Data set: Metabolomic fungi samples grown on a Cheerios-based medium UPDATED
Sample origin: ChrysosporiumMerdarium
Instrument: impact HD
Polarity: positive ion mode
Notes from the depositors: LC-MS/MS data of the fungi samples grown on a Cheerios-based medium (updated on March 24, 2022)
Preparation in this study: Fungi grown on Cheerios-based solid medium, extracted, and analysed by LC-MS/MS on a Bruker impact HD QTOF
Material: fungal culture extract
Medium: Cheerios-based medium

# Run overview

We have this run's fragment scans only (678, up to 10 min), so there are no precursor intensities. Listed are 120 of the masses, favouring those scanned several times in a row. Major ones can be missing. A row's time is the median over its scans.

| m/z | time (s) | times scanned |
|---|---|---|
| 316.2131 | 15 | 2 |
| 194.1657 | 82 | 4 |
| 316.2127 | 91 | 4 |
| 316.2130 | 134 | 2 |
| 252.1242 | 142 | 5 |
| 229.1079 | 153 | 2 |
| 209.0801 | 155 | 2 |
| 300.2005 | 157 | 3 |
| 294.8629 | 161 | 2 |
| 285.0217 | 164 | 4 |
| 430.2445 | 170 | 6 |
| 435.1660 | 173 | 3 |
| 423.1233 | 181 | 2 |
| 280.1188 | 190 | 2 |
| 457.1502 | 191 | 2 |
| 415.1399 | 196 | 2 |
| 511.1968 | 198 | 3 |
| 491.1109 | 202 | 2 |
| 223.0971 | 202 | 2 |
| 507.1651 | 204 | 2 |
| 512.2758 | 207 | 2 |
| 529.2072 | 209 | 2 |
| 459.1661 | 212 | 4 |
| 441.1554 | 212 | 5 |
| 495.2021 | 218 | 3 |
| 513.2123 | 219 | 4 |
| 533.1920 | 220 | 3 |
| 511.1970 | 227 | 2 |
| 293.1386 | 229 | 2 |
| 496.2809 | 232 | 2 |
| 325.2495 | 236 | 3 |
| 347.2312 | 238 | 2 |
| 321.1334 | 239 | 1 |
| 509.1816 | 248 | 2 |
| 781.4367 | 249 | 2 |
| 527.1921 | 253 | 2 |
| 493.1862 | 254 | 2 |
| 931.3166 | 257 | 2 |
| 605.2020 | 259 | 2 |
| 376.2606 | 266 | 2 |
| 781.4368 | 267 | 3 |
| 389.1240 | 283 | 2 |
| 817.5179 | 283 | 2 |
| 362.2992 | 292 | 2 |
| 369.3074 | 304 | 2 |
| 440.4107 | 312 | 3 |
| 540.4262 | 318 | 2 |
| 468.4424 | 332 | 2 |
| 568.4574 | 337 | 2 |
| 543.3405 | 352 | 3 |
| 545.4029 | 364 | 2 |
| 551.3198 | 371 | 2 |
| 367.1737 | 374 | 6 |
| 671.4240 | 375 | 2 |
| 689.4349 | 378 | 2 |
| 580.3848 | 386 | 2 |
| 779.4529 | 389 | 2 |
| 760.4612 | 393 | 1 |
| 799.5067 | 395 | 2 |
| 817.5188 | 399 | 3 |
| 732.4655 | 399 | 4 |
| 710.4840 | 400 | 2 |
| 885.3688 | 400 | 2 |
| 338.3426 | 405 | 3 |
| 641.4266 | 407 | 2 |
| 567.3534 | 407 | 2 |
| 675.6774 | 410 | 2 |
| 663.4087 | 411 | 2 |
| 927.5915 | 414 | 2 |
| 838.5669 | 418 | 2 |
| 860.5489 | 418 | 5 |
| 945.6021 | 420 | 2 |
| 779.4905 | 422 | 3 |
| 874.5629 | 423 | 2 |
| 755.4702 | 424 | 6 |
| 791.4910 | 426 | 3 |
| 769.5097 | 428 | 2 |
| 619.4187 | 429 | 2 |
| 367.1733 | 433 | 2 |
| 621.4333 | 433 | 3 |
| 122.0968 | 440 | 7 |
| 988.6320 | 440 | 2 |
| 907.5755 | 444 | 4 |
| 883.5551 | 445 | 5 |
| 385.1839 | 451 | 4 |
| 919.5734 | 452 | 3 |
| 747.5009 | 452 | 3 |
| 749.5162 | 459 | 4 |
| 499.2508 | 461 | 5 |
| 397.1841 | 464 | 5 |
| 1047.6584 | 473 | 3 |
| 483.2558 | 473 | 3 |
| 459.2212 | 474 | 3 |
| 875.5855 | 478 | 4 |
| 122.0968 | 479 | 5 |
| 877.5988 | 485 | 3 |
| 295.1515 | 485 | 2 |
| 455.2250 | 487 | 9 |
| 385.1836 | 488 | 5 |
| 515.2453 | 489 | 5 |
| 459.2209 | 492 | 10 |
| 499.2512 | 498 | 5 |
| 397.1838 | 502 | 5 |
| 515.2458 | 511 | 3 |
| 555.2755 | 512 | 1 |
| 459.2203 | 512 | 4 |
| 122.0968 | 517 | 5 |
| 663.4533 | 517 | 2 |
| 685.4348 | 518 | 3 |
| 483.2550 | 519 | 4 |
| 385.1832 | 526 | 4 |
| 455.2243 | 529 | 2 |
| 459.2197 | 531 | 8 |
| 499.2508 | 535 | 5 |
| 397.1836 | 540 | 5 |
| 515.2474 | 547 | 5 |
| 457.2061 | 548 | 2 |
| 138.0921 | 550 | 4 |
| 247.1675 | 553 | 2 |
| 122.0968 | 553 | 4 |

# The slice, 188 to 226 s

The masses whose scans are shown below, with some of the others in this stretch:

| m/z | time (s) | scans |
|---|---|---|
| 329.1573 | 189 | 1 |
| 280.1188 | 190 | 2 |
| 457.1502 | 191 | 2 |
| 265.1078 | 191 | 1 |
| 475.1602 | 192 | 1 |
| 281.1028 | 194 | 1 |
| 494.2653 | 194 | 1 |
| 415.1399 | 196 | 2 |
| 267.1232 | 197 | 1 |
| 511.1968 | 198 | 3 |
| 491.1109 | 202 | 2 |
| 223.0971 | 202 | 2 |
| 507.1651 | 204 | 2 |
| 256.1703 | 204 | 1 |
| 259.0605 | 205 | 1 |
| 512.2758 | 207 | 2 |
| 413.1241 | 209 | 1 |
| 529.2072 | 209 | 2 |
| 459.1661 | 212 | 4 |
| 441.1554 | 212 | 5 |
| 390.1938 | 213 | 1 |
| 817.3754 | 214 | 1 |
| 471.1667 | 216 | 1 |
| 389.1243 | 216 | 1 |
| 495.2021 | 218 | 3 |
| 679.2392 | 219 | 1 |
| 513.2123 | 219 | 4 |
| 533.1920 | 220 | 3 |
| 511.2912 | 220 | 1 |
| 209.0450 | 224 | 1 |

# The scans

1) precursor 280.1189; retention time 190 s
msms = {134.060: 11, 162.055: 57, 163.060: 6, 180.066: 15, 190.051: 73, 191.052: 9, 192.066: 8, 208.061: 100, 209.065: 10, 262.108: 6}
The ion is C14H18NO5+.
Assigned peaks: 262.108 C14H16NO4+; 208.061 C10H10NO4+; 192.066 C10H10NO3+; 190.051 C10H8NO3+; 180.066 C9H10NO3+; 162.055 C9H8NO2+; 134.060 C8H8NO+

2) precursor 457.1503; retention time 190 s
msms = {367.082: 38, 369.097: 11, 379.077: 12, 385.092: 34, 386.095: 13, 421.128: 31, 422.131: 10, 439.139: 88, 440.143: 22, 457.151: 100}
Precursor loses H2O to 439.139, 2 H2O to 421.128.

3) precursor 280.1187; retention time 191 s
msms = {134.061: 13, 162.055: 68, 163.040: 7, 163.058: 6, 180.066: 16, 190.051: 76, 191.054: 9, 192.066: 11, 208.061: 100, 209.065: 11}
The ion is C14H18NO5+.
Assigned peaks: 208.061 C10H10NO4+; 192.066 C10H10NO3+; 190.051 C10H8NO3+; 180.066 C9H10NO3+; 163.040 C9H7O3+; 162.055 C9H8NO2+; 134.061 C8H8NO+

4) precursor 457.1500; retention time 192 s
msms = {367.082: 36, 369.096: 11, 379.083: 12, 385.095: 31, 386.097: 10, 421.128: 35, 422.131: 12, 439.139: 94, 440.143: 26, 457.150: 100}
Ranked ion formulas (unconfirmed): C23H20F3N4O3+, score 0.20. Precursor loses H2O to 439.139, 2 H2O to 421.128.

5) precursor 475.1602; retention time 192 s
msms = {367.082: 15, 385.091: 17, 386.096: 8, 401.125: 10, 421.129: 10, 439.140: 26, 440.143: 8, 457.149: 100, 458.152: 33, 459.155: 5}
Precursor loses H2O to 457.149, 2 H2O to 439.140, 3 H2O to 421.129.

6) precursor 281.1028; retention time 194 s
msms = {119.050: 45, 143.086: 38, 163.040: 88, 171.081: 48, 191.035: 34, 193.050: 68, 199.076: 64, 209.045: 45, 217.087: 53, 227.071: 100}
Ion C14H17O6+, likely [M+H]+ of C14H16O6; structure open.
Assigned peaks: 227.071 C14H11O3+; 217.087 C13H13O3+; 209.045 C10H9O5+; 199.076 C13H11O2+; 193.050 C10H9O4+; 191.035 C10H7O4+; 171.081 C12H11O+; 163.040 C9H7O3+; 143.086 C11H11+; 119.050 C8H7O+
Candidates for C14H16O6 [M+H]+, with the chance of each: Gravolenic acid, CC(C)(O)C1Cc2c(O)c(O)cc(C=CC(=O)O)c2O1, p=0.11; something else, p=0.89

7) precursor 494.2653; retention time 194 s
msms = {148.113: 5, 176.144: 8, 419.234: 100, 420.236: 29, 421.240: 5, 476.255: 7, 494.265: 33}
C28H35N3O5, [M+H]+: Paraherquamide or an isomer (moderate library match). CN1C(=O)C23CC4C1(CN2CCC3(C)O)CC1(C(=O)Nc2c1ccc1c2OC=CC(C)(C)O1)C4(C)C. Compound class: Organoheterocyclic compounds > Azaspirodecane derivatives.
Assigned peaks: 494.265 precursor; 476.255 C28H34N3O4+; 419.234 C26H31N2O3+; 176.144 C12H18N+; 148.113 C10H14N+

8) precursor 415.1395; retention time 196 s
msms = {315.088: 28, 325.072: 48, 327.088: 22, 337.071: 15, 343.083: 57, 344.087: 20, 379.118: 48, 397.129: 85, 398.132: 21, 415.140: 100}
Ion C22H23O8+, likely [M+H]+ of C22H22O8; structure open.
Assigned peaks: 415.140 precursor; 397.129 C22H21O7+; 379.118 C22H19O6+; 343.083 C18H15O7+; 337.071 C19H13O6+; 327.088 C18H15O6+; 325.072 C18H13O6+; 315.088 C17H15O6+

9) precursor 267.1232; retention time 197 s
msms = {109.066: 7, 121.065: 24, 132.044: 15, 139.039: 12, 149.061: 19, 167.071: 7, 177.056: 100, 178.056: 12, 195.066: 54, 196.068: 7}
The ion is C14H19O5+.
Assigned peaks: 195.066 C10H11O4+; 177.056 C10H9O3+; 167.071 C9H11O3+; 149.061 C9H9O2+; 139.039 C7H7O3+; 121.065 C8H9O+

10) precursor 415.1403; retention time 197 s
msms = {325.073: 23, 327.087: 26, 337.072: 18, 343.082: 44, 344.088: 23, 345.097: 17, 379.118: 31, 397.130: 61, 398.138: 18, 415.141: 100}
Ion C22H23O8+, likely [M+H]+ of C22H22O8; structure open.
Assigned peaks: 415.141 precursor; 398.138 C22H22O7+•; 397.130 C22H21O7+; 379.118 C22H19O6+; 345.097 C18H17O7+; 344.088 C18H16O7+•; 343.082 C18H15O7+; 337.072 C19H13O6+; 327.087 C18H15O6+; 325.073 C18H13O6+

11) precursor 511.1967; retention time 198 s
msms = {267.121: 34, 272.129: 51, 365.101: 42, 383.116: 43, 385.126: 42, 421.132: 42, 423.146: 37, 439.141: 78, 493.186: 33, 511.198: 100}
Ion formula probably C28H31O9+.
Assigned peaks: 511.198 precursor; 493.186 C28H29O8+; 439.141 C24H23O8+; 423.146 C24H23O7+; 421.132 C24H21O7+; 383.116 C21H19O7+; 365.101 C21H17O6+

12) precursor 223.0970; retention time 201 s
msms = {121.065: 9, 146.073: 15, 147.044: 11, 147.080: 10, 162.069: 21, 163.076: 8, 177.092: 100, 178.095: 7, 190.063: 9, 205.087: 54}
Ion C12H15O4+, likely [M+H]+ of C12H14O4; structure open.
Assigned peaks: 205.087 C12H13O3+; 177.092 C11H13O2+; 163.076 C10H11O2+; 162.069 C10H10O2+•; 147.080 C10H11O+; 147.044 C9H7O2+; 146.073 C10H10O+•; 121.065 C8H9O+
Candidates for C12H14O4 [M+H]+, with the chance of each: dimecrotic acid, COc1ccc(C(C)=CC(=O)O)c(OC)c1, p=0.34; 3-ethyl-5,7-dimethoxy-3H-2-benzofuran-1-one, CCC1OC(=O)c2c(OC)cc(OC)cc21, p=0.09; COc1cc2c(c(OC)c1)C(=O)OC(C)C2, p=0.05; 5,7-dimethoxy-3,3-dimethyl-2-benzofuran-1-one, COc1cc(OC)c2c(c1)C(C)(C)OC2=O, p=0.03; something else, p=0.49

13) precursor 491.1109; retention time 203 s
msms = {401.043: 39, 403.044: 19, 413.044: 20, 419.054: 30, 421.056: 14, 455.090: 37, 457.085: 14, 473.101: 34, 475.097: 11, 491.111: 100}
The ion is best explained as C18H16FN8O8+.
Assigned peaks: 491.111 precursor; 473.101 C18H14FN8O7+; 457.085 C17H13N8O8+; 455.090 C18H12FN8O6+; 421.056 C15H10FN6O8+; 419.054 C16H10FN5O8+•; 413.044 C17H8FN5O7+•; 403.044 C15H8FN6O7+; 401.043 C16H8FN5O7+•

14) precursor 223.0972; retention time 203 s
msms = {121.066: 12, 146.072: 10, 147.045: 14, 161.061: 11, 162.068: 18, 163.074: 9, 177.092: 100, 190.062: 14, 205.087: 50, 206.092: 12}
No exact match. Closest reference: 6-hydroxy-8-methoxy-3-methyl-3,4-dihydroisocoumarin, COc1cc(O)cc2c1C(=O)OC(C)C2 ([M+H]+ 209.0808), shifted by +14.0157 (+CH2). Likely C12H14O4, observed as [M+H]+. Treat the relationship as a lead only.
Assigned peaks: 205.087 C12H13O3+; 190.062 C11H10O3+•; 177.092 C11H13O2+; 162.068 C10H10O2+•; 147.045 C9H7O2+; 146.072 C10H10O+•

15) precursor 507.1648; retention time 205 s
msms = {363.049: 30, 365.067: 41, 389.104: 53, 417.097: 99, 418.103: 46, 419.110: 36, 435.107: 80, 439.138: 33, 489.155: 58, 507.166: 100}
Ranked ion formulas (unconfirmed): C26H28NaO9+, score 0.57; C27H22F3N4O3+, score 0.25. If right, neutral C26H28O9, [M+Na]+. Assuming C26H28NaO9+: assigned product ions: 489.155 C26H26NaO8+, 419.110 C22H20NaO7+, 389.104 C23H17O6+, 365.067 C20H13O7+, 363.049 C18H12NaO7+. Precursor loses H2O to 489.155.

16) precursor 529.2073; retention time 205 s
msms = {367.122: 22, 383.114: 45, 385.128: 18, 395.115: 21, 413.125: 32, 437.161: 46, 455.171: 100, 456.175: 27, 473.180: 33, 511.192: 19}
Ion formula probably C28H33O10+. A better scan would help confirm this.
Assigned peaks: 473.180 C25H29O9+; 455.171 C25H27O8+; 437.161 C25H25O7+; 413.125 C22H21O8+; 395.115 C22H19O7+; 385.128 C21H21O7+; 383.114 C21H19O7+

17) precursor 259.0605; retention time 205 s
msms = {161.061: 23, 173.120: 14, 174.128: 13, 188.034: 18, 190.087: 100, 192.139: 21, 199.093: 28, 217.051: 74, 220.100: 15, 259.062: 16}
The ion is C14H11O5+. A better scan would help confirm this. Much of the strong signal is not assigned to this ion.

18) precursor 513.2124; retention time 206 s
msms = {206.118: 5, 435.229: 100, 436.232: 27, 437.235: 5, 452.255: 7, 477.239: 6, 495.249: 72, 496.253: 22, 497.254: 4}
Ion formula probably C28H33O9+. A better scan would help confirm this. Much of the strong signal is not assigned to this ion.

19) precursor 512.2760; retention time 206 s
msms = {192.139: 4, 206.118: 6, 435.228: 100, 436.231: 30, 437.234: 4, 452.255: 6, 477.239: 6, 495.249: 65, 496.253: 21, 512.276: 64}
Ranked ion formulas (unconfirmed): C29H36F2N3O3+, score 0.20; C30H40FNO3P+, score 0.14. Precursor loses NH3 to 495.249.

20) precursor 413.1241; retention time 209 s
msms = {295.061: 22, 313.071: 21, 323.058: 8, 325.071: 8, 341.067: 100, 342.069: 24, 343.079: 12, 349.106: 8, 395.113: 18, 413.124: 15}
Ion C22H21O8+, likely [M+H]+ of C22H20O8; structure open.
Assigned peaks: 413.124 precursor; 395.113 C22H19O7+; 349.106 C21H17O5+; 341.067 C18H13O7+; 325.071 C18H13O6+; 323.058 C18H11O6+; 313.071 C17H13O6+; 295.061 C17H11O5+

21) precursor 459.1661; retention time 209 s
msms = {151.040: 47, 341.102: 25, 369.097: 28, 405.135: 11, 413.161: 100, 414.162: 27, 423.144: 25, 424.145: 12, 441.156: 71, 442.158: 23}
Ion C24H27O9+, likely [M+H]+ of C24H26O9; structure open.
Assigned peaks: 441.156 C24H25O8+; 423.144 C24H23O7+; 413.161 C23H25O7+; 405.135 C24H21O6+; 369.097 C20H17O7+; 341.102 C19H17O6+; 151.040 C8H7O3+

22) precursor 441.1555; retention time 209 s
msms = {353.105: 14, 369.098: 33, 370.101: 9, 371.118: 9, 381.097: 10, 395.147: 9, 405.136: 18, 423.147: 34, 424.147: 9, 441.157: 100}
Elutes with scan 21, and the two masses fit one molecule, C24H26O9, as [M+H]+ there and [M+H-H2O]+ here. The ion is then C24H25O8+.
Assigned peaks: 441.157 precursor; 423.147 C24H23O7+; 405.136 C24H21O6+; 381.097 C21H17O7+; 369.098 C20H17O7+; 353.105 C20H17O6+

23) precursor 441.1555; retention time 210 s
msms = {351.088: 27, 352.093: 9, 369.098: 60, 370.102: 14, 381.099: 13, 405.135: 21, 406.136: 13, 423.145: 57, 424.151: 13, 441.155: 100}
Comes out with scan 21, and together they fit one molecule, C24H26O9, as [M+H]+ there and [M+H-H2O]+ here. So this ion is probably C24H25O8+.
Assigned peaks: 441.155 precursor; 423.145 C24H23O7+; 405.135 C24H21O6+; 381.099 C21H17O7+; 369.098 C20H17O7+; 351.088 C20H15O6+

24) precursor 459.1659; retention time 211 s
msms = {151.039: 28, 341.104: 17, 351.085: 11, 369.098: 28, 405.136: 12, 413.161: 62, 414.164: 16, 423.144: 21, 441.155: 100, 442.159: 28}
Ion C24H27O9+, likely [M+H]+ of C24H26O9; structure open.
Assigned peaks: 441.155 C24H25O8+; 423.144 C24H23O7+; 413.161 C23H25O7+; 405.136 C24H21O6+; 369.098 C20H17O7+; 341.104 C19H17O6+; 151.039 C8H7O3+

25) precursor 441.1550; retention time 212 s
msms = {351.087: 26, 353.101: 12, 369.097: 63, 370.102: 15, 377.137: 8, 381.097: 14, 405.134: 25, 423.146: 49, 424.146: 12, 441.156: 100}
Comes out with scan 21, and the two masses fit one molecule, C24H26O9, as [M+H]+ there and [M+H-H2O]+ here. That would make the ion C24H25O8+.
Assigned peaks: 441.156 precursor; 423.146 C24H23O7+; 405.134 C24H21O6+; 381.097 C21H17O7+; 377.137 C23H21O5+; 369.097 C20H17O7+; 353.101 C20H17O6+; 351.087 C20H15O6+

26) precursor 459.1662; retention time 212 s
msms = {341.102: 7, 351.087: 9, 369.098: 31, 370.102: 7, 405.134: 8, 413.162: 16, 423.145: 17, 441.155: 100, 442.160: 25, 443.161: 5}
Ion C24H27O9+, likely [M+H]+ of C24H26O9; structure open.
Assigned peaks: 441.155 C24H25O8+; 423.145 C24H23O7+; 413.162 C23H25O7+; 405.134 C24H21O6+; 369.098 C20H17O7+; 341.102 C19H17O6+

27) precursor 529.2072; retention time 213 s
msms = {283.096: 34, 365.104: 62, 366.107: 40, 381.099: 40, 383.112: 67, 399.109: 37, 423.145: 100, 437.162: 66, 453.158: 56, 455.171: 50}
Ion formula probably C28H33O10+.
Assigned peaks: 455.171 C25H27O8+; 453.158 C25H25O8+; 437.162 C25H25O7+; 423.145 C24H23O7+; 399.109 C21H19O8+; 383.112 C21H19O7+; 381.099 C21H17O7+; 365.104 C21H17O6+; 283.096 C17H15O4+

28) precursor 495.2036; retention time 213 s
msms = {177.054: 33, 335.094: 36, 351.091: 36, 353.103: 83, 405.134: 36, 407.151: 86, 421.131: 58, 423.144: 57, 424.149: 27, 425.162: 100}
Ion C29H27N4O4+, likely [M+H]+ of C29H26N4O4; structure open. A better scan would help confirm this.
Assigned peaks: 425.162 C25H21N4O3+; 423.144 C25H19N4O3+; 421.131 C25H17N4O3+; 407.151 C25H19N4O2+; 405.134 C25H17N4O2+; 353.103 C21H13N4O2+; 335.094 C21H11N4O+; 177.054 C10H9O3+

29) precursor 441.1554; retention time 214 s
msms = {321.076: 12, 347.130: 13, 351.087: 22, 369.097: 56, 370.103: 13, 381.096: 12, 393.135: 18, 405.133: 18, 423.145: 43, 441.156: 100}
Elutes with scan 21, and the two masses fit one molecule, C24H26O9, as [M+H]+ there and [M+H-H2O]+ here. The ion is then C24H25O8+.
Assigned peaks: 441.156 precursor; 423.145 C24H23O7+; 405.133 C24H21O6+; 393.135 C23H21O6+; 381.096 C21H17O7+; 369.097 C20H17O7+; 351.087 C20H15O6+; 347.130 C22H19O4+; 321.076 C19H13O5+

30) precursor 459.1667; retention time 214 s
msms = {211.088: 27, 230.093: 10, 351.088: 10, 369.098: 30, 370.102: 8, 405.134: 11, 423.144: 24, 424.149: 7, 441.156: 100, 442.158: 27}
Ion C24H27O9+, likely [M+H]+ of C24H26O9; structure open.
Assigned peaks: 441.156 C24H25O8+; 423.144 C24H23O7+; 405.134 C24H21O6+; 369.098 C20H17O7+

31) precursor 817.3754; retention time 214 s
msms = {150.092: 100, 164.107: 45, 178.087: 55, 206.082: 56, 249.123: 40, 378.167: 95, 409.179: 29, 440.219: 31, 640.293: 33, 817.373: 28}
Ion C42H53N6O11+, likely [M+H]+ of C42H52N6O11; structure open. Class: Carboxylic acids and derivatives.
Assigned peaks: 817.373 precursor; 440.219 C24H30N3O5+; 378.167 C18H24N3O6+; 249.123 C13H17N2O3+; 206.082 C11H12NO3+; 178.087 C10H12NO2+; 164.107 C10H14NO+; 150.092 C9H12NO+

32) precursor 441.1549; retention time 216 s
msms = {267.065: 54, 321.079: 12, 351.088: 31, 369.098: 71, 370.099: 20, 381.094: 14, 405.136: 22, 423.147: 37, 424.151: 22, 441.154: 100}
Elutes with scan 21, and the two masses fit one molecule, C24H26O9, as [M+H]+ there and [M+H-H2O]+ here. The ion is then C24H25O8+.
Assigned peaks: 441.154 precursor; 424.151 C24H24O7+•; 423.147 C24H23O7+; 405.136 C24H21O6+; 369.098 C20H17O7+; 351.088 C20H15O6+; 267.065 C16H11O4+

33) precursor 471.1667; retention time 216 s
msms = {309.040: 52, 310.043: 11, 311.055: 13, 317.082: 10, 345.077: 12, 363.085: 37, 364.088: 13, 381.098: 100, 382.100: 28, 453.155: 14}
Ion formula probably C25H27O9+.
Assigned peaks: 453.155 C25H25O8+; 381.098 C21H17O7+; 311.055 C17H11O6+; 309.040 C17H9O6+

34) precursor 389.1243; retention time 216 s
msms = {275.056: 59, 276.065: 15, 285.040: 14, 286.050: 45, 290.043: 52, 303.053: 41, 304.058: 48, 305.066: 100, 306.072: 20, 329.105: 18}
Ion C20H21O8+, likely [M+H]+ of C20H20O8; structure open.
Assigned peaks: 305.066 C15H13O7+; 304.058 C15H12O7+•; 303.053 C15H11O7+; 290.043 C14H10O7+•; 286.050 C15H10O6+•; 285.040 C15H9O6+; 276.065 C14H12O6+•; 275.056 C14H11O6+
Candidates for C20H20O8 [M+H]+, with the chance of each: COc1c(O)c2c3c(c(O)cc(C)c3c1O)C(=O)C(O)(C(C)(C)C(C)=O)C2=O, p=0.14; Isomer of aurantionone, COc1c(O)c2c3c(c(C)cc(O)c3c1O)C(=O)C(O)(C(C)(C)C(C)=O)C2=O, p=0.14; peniciherqueinone, COc1c(O)c2c3c(c1O)C(=O)C1(O)C(=C3C(C)=C(O)C2=O)OC(C)C1(C)C, p=0.04; something else, p=0.68

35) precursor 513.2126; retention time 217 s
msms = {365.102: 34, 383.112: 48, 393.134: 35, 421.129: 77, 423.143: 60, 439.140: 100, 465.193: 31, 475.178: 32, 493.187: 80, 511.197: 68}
Ion formula probably C28H33O9+.
Assigned peaks: 465.193 C27H29O7+; 439.140 C24H23O8+; 423.143 C24H23O7+; 393.134 C23H21O6+; 383.112 C21H19O7+; 365.102 C21H17O6+

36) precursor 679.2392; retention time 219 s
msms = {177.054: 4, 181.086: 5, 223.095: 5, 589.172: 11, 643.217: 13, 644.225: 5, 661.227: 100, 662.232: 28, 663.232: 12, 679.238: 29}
Best formula C29H35FN6O12 as [M+H]+; not identified further.
Assigned peaks: 679.238 precursor; 661.227 C29H34FN6O11+; 644.225 C29H34N5O12+; 643.217 C29H32FN6O10+; 589.172 C25H26FN6O10+

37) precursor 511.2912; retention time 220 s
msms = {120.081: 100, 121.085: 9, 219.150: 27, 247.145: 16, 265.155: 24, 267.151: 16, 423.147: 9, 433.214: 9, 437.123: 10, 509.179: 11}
Ion C28H39N4O5+, likely [M+H]+ of C28H38N4O5; structure open. Class: Polypeptides.
Assigned peaks: 433.214 C26H29N2O4+; 267.151 C17H19N2O+; 265.155 C14H21N2O3+; 247.145 C14H19N2O2+; 219.150 C13H19N2O+; 120.081 C8H10N+
Candidates for C28H38N4O5 [M+H]+, with the chance of each: CC(C)C(N)C(=O)NC(Cc1ccccc1)C(=O)NC(Cc1ccccc1)C(=O)NC(C(=O)O)C(C)C (in silico), p=0.20; Bilaid A, CC(C)C(NC(=O)C(N)Cc1ccccc1)C(=O)NC(C(=O)NC(Cc1ccccc1)C(=O)O)C(C)C, p=0.05; something else, p=0.75

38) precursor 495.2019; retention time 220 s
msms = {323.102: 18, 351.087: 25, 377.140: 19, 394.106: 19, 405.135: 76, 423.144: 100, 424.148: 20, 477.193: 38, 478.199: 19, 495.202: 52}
Ion formula probably C29H27N4O4+. A better scan would help confirm this.
Assigned peaks: 495.202 precursor; 478.199 C29H26N4O3+•; 477.193 C29H25N4O3+; 423.144 C25H19N4O3+; 405.135 C25H17N4O2+; 394.106 C25H16NO4+; 377.140 C24H17N4O+; 351.087 C21H11N4O2+; 323.102 C18H15N2O4+

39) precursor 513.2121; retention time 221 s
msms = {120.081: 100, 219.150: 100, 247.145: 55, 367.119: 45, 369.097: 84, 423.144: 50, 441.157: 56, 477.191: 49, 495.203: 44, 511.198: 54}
Ion C29H29N4O5+, likely [M+H]+ of C29H28N4O5; structure open. Class: Carboxylic acids and derivatives. A better scan would help confirm this.
Assigned peaks: 495.203 C29H27N4O4+; 477.191 C29H25N4O3+; 441.157 C25H21N4O4+; 423.144 C25H19N4O3+; 369.097 C21H13N4O3+; 367.119 C22H15N4O2+; 247.145 C14H19N2O2+; 219.150 C13H19N2O+; 120.081 C8H10N+

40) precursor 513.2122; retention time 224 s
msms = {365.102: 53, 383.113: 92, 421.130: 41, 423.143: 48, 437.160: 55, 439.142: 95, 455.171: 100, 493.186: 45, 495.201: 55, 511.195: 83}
Ion formula probably C28H33O9+.
Assigned peaks: 495.201 C28H31O8+; 455.171 C25H27O8+; 439.142 C24H23O8+; 437.160 C25H25O7+; 423.143 C24H23O7+; 383.113 C21H19O7+; 365.102 C21H17O6+

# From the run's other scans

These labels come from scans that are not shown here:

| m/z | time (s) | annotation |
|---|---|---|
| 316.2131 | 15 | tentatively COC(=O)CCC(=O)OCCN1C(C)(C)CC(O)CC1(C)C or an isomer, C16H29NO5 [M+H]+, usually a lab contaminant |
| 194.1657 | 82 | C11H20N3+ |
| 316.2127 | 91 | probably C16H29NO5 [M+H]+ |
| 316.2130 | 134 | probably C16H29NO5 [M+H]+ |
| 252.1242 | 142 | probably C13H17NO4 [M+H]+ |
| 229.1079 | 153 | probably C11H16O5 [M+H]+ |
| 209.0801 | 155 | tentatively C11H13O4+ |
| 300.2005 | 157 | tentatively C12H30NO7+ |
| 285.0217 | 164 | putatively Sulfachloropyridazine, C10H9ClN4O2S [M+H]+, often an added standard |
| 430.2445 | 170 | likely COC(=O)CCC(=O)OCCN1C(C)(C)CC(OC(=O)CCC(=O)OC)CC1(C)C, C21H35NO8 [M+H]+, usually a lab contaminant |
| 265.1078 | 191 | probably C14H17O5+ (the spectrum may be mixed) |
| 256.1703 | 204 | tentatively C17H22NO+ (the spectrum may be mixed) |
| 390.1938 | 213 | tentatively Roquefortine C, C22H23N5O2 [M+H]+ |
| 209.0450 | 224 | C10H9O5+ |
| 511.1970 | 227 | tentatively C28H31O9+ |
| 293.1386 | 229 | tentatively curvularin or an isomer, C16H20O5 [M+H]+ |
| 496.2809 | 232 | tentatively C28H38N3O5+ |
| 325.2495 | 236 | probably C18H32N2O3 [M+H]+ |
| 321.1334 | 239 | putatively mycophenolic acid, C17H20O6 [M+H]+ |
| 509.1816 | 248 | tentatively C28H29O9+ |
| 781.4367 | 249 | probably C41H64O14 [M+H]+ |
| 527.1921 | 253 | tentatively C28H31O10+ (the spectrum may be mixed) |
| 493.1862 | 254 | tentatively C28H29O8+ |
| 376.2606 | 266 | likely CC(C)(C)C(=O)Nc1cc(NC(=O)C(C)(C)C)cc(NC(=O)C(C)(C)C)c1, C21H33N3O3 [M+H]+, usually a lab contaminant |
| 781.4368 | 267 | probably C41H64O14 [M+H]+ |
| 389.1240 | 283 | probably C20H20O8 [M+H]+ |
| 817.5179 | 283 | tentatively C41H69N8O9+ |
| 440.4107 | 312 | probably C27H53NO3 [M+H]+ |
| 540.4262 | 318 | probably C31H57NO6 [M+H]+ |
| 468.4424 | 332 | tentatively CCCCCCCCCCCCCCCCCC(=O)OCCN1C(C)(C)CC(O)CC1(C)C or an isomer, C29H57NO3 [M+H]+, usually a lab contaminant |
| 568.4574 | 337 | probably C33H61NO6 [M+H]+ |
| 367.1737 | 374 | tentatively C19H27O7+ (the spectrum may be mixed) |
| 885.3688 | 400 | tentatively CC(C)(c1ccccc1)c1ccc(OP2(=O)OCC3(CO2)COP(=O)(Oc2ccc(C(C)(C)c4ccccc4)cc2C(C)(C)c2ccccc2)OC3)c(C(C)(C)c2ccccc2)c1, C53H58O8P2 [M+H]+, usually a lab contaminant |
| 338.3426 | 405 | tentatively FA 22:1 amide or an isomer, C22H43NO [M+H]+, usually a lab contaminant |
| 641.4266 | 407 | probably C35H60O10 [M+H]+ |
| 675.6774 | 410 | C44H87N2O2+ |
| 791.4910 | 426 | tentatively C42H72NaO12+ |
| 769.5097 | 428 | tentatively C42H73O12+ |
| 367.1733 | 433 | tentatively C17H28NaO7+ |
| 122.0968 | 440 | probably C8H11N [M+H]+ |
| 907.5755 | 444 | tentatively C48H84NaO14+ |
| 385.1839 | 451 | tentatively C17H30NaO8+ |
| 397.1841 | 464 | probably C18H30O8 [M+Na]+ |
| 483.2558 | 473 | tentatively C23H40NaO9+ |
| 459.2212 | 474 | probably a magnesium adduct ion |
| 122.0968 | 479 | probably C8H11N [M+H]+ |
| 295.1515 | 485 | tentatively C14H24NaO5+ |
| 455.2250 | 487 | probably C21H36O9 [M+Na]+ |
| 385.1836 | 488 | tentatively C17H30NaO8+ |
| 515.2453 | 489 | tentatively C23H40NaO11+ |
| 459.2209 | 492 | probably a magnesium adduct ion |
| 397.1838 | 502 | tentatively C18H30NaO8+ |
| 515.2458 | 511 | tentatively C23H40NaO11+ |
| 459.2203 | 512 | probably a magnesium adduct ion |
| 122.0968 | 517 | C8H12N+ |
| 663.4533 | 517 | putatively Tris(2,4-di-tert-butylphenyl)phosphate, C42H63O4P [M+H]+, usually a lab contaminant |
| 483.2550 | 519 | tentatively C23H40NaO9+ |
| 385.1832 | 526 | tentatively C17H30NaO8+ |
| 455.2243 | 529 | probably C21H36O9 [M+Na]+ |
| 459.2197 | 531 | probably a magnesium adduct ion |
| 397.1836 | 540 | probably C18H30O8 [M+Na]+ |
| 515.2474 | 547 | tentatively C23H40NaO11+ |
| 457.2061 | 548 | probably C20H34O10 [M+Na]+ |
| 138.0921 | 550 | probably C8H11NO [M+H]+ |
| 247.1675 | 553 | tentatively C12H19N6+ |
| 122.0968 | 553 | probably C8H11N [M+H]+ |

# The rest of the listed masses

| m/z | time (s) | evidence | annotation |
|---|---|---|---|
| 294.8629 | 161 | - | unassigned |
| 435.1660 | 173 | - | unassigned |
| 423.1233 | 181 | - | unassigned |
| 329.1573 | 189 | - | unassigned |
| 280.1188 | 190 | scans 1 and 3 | C14H18NO5+ |
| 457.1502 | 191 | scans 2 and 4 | unassigned |
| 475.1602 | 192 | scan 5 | unassigned |
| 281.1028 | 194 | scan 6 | probably C14H16O6 [M+H]+ |
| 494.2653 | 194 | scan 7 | tentatively Paraherquamide or an isomer, C28H35N3O5 [M+H]+ |
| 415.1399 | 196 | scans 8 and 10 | probably C22H22O8 [M+H]+ |
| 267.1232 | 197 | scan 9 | C14H19O5+ |
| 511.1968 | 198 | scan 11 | tentatively C28H31O9+ |
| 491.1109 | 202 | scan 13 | C18H16FN8O8+ |
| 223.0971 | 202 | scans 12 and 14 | probably C12H14O4 [M+H]+ |
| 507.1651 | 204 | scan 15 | unassigned |
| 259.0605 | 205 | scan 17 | probably C14H11O5+ (the spectrum may be mixed) |
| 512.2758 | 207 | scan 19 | unassigned |
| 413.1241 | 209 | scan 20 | probably C22H20O8 [M+H]+ |
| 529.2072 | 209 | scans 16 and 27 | tentatively C28H33O10+ |
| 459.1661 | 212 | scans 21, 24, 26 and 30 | probably C24H26O9 [M+H]+ |
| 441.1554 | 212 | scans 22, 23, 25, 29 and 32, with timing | probably [M+H-H2O]+ of the molecule that gives 459.1661 (C24H26O9) |
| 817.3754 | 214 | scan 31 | probably C42H52N6O11 [M+H]+ |
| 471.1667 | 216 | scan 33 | tentatively C25H27O9+ |
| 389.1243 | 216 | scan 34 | probably C20H20O8 [M+H]+ |
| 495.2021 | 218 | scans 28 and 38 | probably C29H26N4O4 [M+H]+ |
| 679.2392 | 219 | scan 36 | probably C29H35FN6O12 [M+H]+ |
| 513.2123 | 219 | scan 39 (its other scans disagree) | probably C29H28N4O5 [M+H]+ |
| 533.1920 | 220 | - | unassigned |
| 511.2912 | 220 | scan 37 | probably C28H38N4O5 [M+H]+ |
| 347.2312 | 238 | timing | probably [M+Na]+ of the molecule that gives 325.2495 (C18H32N2O3) |
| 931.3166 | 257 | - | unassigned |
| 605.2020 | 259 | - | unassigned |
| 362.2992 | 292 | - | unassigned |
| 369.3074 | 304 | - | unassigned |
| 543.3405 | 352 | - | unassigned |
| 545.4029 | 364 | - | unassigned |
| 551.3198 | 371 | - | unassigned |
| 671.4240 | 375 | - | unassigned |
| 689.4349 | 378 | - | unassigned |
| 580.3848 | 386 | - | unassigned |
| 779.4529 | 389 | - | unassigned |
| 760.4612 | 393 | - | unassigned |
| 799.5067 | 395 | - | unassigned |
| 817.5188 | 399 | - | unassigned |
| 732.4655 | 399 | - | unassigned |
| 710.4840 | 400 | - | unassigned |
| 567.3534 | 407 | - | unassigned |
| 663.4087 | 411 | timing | probably [M+Na]+ of the molecule that gives 641.4266 (C35H60O10) |
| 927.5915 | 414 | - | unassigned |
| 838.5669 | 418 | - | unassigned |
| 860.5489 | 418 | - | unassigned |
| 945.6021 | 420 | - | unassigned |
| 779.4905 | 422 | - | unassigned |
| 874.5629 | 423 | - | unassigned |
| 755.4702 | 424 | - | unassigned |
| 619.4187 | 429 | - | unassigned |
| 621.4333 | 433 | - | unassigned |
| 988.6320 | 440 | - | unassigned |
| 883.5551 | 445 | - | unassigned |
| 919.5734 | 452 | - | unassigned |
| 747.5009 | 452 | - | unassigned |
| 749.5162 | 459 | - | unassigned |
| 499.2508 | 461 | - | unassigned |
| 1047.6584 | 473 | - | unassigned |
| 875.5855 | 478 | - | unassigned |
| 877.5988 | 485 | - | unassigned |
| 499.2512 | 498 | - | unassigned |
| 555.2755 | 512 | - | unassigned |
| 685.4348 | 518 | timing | probably [M+Na]+ of the molecule that gives 663.4533 (putatively Tris(2,4-di-tert-butylphenyl)phosphate), usually a lab contaminant |
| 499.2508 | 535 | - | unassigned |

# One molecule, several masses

- At 212 s, 2 masses probably come from one molecule, C24H26O9: 459.1661 [M+H]+ and 441.1554 [M+H-H2O]+.
- At 236 s, 2 masses probably come from one molecule, C18H32N2O3: 325.2495 [M+H]+ and 347.2312 [M+Na]+.
- At 407 s, 2 masses probably come from one molecule, C35H60O10: 641.4266 [M+H]+ and 663.4087 [M+Na]+.
- At 517 s, 2 masses probably come from one molecule, putatively Tris(2,4-di-tert-butylphenyl)phosphate (C42H63O4P), usually a lab contaminant: 663.4533 [M+H]+ and 685.4348 [M+Na]+.